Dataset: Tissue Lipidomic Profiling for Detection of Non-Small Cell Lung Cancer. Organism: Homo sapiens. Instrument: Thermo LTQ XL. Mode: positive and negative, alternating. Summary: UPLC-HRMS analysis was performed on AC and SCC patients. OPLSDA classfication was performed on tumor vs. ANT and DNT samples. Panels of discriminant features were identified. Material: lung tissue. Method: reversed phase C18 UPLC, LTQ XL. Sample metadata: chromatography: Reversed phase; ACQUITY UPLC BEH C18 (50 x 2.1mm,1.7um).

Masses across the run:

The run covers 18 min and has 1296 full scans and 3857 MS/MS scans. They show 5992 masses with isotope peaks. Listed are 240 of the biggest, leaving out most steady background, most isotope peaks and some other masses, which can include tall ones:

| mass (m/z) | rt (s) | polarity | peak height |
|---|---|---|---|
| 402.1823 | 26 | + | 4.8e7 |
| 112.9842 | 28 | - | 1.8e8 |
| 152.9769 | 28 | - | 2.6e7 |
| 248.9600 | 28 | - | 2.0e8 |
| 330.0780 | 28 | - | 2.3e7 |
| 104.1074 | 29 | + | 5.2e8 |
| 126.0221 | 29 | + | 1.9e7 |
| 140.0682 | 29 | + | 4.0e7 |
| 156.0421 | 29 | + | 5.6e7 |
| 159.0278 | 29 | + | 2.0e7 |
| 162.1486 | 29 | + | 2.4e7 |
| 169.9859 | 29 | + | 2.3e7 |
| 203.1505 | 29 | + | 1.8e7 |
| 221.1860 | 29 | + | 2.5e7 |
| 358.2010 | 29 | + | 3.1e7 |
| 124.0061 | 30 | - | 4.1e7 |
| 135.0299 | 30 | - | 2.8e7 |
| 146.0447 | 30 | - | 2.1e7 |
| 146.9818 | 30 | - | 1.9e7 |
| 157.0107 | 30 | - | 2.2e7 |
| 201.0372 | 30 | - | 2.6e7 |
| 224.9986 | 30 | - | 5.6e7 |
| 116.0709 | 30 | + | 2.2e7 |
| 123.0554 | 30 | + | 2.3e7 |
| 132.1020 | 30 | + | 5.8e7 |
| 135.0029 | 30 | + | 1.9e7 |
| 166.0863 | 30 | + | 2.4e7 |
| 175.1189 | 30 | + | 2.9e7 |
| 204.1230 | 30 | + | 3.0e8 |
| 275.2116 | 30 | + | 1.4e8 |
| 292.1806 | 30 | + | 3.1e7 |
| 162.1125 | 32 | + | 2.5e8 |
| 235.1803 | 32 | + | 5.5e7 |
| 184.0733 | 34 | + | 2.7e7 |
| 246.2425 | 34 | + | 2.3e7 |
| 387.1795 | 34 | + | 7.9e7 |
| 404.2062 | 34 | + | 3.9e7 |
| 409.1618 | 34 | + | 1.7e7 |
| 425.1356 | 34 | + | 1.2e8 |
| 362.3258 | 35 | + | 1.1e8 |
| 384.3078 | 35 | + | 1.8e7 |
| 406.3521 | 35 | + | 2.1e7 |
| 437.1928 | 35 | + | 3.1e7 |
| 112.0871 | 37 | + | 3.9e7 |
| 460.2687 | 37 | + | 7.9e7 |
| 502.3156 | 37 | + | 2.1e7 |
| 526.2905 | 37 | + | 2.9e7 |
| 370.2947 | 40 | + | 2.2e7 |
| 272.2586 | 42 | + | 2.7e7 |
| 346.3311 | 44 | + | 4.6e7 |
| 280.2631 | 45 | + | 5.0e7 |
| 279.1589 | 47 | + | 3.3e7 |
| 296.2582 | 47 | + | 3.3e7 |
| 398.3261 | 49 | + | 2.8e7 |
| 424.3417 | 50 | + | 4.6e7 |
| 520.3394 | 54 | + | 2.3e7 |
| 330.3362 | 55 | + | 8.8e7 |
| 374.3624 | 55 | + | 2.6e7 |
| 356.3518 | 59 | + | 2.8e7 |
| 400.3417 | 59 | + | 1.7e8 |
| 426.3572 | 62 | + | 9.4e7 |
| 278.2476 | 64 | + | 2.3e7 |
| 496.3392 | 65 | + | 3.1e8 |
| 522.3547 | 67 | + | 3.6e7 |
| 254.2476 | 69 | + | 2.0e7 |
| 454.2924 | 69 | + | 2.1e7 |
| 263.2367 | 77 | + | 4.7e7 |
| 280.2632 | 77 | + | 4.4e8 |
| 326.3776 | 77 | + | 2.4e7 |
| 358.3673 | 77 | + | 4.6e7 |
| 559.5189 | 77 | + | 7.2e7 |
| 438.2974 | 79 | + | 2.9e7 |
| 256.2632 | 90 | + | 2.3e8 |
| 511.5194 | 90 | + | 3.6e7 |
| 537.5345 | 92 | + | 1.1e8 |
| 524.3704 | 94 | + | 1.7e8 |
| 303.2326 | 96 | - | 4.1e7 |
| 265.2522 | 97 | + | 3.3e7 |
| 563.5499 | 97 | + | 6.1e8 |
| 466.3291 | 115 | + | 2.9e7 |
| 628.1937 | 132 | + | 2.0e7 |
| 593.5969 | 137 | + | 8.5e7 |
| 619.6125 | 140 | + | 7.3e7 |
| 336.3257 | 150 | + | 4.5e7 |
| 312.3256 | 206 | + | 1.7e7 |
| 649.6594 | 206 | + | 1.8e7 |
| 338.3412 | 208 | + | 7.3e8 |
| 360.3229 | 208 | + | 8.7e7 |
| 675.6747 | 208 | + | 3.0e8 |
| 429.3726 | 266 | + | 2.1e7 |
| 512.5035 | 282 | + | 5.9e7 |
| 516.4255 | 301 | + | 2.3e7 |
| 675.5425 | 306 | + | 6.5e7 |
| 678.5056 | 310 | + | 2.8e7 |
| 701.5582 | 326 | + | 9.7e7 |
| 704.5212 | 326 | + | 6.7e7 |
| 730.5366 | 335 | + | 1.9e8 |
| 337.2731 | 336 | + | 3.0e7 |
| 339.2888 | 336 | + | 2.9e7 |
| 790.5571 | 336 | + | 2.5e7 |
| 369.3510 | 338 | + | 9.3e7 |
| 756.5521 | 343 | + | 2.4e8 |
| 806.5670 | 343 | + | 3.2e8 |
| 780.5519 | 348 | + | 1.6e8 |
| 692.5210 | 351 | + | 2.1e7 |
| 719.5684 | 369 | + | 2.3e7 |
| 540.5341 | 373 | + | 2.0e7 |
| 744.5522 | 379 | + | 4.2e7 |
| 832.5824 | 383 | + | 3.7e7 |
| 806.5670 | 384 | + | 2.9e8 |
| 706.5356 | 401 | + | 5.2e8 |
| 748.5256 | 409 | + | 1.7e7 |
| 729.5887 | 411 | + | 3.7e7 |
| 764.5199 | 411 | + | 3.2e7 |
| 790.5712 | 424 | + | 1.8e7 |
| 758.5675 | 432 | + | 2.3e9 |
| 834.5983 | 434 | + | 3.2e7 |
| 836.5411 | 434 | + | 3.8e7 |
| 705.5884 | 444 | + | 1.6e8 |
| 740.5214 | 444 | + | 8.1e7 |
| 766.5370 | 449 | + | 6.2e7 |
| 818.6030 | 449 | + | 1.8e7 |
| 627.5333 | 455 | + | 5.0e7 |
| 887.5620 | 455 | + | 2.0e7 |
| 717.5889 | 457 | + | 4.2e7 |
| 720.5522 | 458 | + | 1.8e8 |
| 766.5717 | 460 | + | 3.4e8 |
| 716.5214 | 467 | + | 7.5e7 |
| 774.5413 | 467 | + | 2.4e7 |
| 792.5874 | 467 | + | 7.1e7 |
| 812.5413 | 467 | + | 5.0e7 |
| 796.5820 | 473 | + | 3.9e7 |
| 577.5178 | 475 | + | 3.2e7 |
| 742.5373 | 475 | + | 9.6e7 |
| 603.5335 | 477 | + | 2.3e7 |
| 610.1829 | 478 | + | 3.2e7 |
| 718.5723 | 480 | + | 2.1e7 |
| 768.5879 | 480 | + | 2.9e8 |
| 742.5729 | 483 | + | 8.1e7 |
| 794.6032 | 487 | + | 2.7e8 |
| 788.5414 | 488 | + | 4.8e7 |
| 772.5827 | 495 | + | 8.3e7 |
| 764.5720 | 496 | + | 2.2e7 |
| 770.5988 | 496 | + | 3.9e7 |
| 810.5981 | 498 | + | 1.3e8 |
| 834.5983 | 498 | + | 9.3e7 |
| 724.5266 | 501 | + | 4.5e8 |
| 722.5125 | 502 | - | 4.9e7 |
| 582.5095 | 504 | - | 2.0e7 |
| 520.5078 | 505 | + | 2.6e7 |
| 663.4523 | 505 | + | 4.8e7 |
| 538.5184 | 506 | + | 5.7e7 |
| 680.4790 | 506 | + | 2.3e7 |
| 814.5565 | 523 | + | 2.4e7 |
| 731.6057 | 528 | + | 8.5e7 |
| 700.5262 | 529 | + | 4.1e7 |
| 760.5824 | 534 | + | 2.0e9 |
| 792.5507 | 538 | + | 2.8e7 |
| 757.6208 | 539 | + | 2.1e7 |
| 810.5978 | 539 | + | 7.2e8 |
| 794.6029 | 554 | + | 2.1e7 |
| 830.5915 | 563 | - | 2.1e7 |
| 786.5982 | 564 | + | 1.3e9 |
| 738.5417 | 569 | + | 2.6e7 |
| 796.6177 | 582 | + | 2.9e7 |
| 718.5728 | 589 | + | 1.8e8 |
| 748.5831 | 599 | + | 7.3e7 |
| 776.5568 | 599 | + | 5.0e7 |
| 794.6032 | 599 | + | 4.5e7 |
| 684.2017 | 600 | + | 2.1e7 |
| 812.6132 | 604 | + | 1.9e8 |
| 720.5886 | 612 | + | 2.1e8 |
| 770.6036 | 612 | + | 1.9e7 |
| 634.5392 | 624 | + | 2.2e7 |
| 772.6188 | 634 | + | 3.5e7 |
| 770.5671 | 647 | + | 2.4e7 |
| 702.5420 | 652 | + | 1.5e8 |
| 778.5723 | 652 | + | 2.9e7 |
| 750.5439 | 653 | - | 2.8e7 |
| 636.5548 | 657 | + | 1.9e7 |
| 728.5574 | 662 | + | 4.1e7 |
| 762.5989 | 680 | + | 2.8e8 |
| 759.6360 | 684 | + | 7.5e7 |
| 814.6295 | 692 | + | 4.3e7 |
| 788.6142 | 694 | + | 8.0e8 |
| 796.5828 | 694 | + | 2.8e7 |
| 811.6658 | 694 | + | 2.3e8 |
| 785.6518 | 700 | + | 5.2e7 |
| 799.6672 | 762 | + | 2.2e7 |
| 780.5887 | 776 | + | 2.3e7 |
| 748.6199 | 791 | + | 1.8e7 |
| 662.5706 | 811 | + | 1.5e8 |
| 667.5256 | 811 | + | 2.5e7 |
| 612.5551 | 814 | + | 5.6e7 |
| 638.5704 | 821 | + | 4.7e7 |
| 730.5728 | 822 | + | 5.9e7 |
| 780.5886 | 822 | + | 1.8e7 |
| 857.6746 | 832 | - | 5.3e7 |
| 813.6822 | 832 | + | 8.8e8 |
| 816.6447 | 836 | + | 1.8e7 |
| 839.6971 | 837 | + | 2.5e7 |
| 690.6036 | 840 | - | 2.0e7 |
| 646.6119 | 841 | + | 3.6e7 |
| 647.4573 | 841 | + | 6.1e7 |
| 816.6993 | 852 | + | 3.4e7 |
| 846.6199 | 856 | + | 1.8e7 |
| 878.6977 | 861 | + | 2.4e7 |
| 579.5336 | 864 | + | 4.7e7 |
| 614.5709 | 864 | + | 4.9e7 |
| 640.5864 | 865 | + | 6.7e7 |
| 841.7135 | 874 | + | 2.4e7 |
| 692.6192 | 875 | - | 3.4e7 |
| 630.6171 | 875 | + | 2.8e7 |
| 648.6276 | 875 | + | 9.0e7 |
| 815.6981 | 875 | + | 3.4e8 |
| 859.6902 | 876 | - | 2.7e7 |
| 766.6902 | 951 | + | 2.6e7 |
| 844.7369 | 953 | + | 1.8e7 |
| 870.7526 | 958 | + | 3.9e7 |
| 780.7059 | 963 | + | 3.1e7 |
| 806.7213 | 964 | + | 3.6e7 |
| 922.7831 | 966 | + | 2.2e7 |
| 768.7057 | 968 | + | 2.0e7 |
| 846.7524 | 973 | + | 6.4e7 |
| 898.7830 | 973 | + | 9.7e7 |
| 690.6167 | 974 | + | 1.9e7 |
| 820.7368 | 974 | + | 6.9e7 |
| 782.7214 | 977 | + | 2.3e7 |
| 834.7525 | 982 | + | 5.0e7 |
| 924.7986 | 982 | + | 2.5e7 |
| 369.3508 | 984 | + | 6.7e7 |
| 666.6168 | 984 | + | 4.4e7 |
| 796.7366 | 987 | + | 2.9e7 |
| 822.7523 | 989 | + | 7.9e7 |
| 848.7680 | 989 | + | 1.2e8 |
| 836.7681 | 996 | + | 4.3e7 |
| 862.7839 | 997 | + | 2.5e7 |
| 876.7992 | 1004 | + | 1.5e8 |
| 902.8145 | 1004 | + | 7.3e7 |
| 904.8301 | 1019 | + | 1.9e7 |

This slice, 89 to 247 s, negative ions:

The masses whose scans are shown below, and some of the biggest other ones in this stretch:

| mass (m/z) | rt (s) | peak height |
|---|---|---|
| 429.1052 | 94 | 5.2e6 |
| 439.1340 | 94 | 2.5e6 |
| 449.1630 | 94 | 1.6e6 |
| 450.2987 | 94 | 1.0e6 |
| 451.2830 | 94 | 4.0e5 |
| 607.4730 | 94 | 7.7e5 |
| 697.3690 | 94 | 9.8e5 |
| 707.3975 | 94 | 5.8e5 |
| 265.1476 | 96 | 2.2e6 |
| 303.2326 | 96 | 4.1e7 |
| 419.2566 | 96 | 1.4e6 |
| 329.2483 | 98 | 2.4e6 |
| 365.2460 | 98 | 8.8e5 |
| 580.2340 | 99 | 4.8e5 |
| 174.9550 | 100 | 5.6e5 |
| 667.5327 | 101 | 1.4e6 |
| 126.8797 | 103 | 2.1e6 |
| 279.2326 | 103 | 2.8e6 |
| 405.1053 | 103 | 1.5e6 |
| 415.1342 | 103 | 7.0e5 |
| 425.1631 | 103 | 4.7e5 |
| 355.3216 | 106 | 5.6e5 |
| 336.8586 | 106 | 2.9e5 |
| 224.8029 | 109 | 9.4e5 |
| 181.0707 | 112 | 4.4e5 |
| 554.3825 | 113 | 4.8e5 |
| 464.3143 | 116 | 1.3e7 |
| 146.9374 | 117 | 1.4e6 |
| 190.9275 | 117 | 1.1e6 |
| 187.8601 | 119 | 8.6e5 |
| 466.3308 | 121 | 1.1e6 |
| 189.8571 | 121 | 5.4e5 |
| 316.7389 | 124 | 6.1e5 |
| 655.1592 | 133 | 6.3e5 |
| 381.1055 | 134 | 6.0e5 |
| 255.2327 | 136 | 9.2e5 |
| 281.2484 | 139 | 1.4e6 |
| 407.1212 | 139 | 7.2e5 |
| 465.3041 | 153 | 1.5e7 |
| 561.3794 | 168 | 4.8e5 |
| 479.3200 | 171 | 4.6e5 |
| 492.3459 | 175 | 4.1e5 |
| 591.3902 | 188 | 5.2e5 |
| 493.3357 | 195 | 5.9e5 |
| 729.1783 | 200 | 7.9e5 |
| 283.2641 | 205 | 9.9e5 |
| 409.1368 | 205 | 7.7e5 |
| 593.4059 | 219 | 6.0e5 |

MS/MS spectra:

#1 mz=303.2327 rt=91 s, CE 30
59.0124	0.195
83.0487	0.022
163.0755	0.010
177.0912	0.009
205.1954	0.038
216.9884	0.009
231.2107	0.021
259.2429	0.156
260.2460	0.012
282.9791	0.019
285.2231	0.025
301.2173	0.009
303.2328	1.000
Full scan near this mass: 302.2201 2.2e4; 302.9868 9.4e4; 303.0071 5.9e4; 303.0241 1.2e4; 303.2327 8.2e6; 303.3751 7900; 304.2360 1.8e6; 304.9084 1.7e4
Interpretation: Composition C20H31O2-; not identified further. Estimated probability 1.00. Class: Fatty Acyls. May be an in-source fragment.
Assigned peaks:
163.0755 C10H11O2-
177.0912 C11H13O2-
205.1954 C15H25- (C5H6O2 lost)
231.2107 C17H27- (C3H4O2 lost)
259.2429 C19H31- (CO2 lost)
285.2231 C20H29O- (H2O lost)
303.2328 C20H31O2- precursor

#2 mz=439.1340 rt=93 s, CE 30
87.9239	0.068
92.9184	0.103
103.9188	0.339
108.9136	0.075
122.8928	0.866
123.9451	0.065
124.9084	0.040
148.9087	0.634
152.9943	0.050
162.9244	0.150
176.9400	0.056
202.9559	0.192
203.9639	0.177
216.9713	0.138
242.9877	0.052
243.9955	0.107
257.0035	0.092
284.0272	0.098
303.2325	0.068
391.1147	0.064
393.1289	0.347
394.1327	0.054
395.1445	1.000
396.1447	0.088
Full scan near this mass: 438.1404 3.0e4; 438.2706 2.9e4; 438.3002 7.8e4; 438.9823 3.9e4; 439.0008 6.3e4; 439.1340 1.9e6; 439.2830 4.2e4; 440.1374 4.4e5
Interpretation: Mass differences fit CO2 to 395.1445, CH2O2 to 393.1289. No confident formula. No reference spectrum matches.

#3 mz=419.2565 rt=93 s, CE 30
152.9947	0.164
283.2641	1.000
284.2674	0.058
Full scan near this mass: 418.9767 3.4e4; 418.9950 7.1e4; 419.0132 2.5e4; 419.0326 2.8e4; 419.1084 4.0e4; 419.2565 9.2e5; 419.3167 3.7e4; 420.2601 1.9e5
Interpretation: Tentatively CPA(18:0/0:0), CCCCCCCCCCCCCCCCCC(=O)OCC1COP(=O)(O)O1 or a related isomer (C21H41O6P, [M-H]-). Estimated probability 0.59. Class: Glycerophospholipids.
Assigned peaks:
152.9947 C3H6O5P-
283.2641 C18H35O2-

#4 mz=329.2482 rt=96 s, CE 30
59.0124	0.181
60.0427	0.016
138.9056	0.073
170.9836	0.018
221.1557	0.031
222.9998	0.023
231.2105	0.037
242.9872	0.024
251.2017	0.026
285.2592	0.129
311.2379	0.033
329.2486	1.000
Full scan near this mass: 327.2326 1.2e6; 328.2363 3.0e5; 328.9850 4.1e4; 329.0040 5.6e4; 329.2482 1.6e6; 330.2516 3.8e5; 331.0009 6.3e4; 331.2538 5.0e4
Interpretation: Best ion formula, uncertain: C22H33O2-. The call may need more than this one scan.

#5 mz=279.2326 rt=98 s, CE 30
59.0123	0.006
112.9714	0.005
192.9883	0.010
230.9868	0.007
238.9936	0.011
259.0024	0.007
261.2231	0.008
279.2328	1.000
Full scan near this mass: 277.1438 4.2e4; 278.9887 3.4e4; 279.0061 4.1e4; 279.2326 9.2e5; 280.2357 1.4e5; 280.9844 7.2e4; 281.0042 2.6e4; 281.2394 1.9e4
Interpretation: Best ion formula, uncertain: C18H31O2-.

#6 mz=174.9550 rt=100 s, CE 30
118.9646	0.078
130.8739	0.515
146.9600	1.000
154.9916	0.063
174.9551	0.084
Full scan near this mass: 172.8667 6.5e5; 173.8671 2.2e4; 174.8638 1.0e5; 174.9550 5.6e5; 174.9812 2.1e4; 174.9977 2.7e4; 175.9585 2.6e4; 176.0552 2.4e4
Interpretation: Likely inorganic or metal-containing ion. Estimated probability 0.80.

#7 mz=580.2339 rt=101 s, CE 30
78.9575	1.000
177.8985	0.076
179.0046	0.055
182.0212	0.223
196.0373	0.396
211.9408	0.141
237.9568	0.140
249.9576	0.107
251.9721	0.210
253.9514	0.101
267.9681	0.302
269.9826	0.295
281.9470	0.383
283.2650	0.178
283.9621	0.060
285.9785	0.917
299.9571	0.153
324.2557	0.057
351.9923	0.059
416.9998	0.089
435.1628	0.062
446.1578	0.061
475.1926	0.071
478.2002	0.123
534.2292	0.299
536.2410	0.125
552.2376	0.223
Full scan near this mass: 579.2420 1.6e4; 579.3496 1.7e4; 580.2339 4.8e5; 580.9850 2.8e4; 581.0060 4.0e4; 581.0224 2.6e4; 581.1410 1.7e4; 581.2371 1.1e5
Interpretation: Mass differences fit CO to 552.2376, CH2O2 to 534.2292. No confident formula. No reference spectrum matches.

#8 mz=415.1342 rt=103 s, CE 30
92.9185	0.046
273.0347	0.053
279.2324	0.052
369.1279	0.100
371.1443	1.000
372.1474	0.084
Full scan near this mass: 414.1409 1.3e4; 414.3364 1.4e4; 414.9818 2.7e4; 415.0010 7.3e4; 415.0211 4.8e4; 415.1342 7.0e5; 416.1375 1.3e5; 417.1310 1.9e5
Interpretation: Mass differences fit CO2 to 371.1443. Ranked ion formulas (unconfirmed): C29H19O3- 0.77. Under C29H19O3-: peaks explained: 371.1443 C28H19O-, 369.1279 C28H17O-. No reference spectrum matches.

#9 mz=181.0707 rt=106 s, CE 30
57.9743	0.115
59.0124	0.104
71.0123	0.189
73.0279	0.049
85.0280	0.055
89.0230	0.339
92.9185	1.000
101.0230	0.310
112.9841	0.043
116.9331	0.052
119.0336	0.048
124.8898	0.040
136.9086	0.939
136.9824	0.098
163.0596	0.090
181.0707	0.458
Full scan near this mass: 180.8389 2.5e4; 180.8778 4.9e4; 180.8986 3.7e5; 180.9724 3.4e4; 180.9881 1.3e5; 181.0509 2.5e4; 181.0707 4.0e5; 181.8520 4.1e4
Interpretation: Composition C6H13O6-; not identified further. Much of the strong signal is not assigned to this ion. The spectrum may be mixed.

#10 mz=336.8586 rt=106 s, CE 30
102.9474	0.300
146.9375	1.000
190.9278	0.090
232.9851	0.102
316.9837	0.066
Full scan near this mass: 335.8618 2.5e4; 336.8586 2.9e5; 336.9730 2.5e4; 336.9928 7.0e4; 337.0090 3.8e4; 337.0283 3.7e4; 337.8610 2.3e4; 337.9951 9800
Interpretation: Likely inorganic or metal-containing ion. Estimated probability 0.80.

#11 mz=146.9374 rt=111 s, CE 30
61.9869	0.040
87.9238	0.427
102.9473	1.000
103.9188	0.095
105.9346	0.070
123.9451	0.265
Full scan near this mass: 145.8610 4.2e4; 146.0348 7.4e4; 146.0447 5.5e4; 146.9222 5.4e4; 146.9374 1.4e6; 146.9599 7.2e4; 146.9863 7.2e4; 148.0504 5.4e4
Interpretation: Likely inorganic or metal-containing ion. Estimated probability 0.80.

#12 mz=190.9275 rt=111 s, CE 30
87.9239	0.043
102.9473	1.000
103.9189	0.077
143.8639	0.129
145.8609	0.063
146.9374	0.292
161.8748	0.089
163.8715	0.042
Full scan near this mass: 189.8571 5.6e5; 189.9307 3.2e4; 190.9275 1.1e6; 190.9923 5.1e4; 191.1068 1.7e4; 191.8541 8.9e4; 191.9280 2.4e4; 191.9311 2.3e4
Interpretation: Likely inorganic or metal-containing ion. Estimated probability 0.80.

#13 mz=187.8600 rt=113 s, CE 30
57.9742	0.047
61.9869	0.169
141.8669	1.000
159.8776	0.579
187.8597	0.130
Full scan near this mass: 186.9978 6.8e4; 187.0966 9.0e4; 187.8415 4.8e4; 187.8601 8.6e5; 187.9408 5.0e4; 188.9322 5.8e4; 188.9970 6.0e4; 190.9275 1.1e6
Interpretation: Likely inorganic or metal-containing ion. Estimated probability 0.80.

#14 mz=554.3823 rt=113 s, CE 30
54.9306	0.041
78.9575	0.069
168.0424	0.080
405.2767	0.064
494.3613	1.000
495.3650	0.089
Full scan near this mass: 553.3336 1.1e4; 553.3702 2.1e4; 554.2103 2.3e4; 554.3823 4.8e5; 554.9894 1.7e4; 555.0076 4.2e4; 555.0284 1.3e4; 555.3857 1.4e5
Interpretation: Mass differences fit C2H4O2 to 494.3613. Ranked ion formulas (unconfirmed): C27H57NO8P- 0.76. Under C27H57NO8P-: fragment formulas: 494.3613 C25H53NO6P-, 405.2767 C21H42O5P-, 168.0424 C4H11NO4P-. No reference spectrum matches.

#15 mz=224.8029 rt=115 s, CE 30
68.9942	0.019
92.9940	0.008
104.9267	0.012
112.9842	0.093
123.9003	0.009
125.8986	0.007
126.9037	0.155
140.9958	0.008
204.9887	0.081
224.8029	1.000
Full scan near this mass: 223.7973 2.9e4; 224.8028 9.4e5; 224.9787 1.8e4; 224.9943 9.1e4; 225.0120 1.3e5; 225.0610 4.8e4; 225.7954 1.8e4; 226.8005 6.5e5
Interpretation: Likely inorganic or metal-containing ion. Estimated probability 0.80.

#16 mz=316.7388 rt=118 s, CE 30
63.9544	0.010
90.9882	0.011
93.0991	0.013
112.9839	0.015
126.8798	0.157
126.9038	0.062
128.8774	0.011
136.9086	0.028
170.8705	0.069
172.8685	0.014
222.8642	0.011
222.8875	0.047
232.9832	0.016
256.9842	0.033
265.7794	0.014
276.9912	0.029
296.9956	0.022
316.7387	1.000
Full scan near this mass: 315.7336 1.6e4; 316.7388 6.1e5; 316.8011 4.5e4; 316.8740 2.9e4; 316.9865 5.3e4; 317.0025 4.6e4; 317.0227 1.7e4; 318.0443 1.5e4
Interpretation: Likely inorganic or metal-containing ion. Estimated probability 0.80.

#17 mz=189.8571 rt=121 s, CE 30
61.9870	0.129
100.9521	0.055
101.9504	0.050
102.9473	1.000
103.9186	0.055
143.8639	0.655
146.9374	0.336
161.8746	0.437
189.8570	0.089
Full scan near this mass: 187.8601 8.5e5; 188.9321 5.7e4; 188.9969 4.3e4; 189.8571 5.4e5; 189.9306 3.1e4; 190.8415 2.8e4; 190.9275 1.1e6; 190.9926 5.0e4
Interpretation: Likely inorganic or metal-containing ion. Estimated probability 0.80.

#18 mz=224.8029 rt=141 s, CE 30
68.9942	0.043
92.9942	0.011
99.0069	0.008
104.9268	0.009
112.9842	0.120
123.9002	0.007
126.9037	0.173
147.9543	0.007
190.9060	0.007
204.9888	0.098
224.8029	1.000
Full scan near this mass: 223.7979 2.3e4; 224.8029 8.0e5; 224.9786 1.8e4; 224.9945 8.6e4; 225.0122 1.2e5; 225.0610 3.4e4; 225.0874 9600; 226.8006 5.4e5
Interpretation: Likely inorganic or metal-containing ion. Estimated probability 0.80.

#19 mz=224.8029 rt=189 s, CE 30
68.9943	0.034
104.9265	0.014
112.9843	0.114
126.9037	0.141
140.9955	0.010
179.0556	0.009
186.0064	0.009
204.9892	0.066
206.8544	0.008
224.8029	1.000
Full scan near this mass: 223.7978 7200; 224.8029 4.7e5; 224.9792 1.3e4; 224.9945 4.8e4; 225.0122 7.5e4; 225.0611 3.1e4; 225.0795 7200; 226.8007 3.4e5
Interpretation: Likely inorganic or metal-containing ion. Estimated probability 0.80.

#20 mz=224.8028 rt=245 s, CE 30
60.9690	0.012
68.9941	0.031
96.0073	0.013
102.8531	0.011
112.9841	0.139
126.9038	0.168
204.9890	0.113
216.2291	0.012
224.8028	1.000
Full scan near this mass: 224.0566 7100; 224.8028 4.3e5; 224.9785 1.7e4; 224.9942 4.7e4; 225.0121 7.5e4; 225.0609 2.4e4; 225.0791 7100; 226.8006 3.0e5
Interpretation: Likely inorganic or metal-containing ion. Estimated probability 0.80.

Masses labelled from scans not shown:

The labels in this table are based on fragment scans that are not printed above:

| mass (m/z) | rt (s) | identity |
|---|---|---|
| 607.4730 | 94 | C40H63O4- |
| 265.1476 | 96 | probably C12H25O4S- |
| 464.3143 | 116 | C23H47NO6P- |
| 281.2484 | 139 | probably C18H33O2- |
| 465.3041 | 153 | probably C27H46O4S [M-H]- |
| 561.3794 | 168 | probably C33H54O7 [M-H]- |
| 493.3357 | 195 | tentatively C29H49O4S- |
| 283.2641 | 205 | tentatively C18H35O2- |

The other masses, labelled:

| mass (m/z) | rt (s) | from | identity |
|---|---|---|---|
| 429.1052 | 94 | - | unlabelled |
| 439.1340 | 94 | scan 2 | unlabelled |
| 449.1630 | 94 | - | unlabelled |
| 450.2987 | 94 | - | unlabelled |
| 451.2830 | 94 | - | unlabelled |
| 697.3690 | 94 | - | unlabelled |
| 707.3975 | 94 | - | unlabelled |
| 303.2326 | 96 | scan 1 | C20H31O2- |
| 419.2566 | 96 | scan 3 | tentatively CPA(18:0/0:0) or an isomer, C21H41O6P [M-H]- |
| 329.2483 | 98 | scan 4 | tentatively C22H33O2- |
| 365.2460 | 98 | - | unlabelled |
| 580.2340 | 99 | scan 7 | unlabelled |
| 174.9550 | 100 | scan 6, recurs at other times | probably an inorganic or metal-containing ion (perhaps background, or a peak's tail) |
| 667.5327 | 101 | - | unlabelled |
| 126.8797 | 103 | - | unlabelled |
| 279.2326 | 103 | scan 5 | tentatively C18H31O2- |
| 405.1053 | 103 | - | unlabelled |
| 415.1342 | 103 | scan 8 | unlabelled |
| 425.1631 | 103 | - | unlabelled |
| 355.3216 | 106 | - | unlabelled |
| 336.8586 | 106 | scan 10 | probably an inorganic or metal-containing ion |
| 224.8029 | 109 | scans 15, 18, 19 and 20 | probably an inorganic or metal-containing ion |
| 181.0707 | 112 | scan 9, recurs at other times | probably C6H13O6- (the spectrum may be mixed) (perhaps background, or a peak's tail) |
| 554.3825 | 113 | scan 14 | unlabelled |
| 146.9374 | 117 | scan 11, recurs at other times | probably an inorganic or metal-containing ion (perhaps background, or a peak's tail) |
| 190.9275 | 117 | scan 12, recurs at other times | probably an inorganic or metal-containing ion (perhaps background, or a peak's tail) |
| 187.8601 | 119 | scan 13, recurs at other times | probably an inorganic or metal-containing ion (perhaps background, or a peak's tail) |
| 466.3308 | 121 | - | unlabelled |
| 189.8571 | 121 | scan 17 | probably an inorganic or metal-containing ion |
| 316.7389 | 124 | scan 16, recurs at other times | probably an inorganic or metal-containing ion (perhaps background, or a peak's tail) |
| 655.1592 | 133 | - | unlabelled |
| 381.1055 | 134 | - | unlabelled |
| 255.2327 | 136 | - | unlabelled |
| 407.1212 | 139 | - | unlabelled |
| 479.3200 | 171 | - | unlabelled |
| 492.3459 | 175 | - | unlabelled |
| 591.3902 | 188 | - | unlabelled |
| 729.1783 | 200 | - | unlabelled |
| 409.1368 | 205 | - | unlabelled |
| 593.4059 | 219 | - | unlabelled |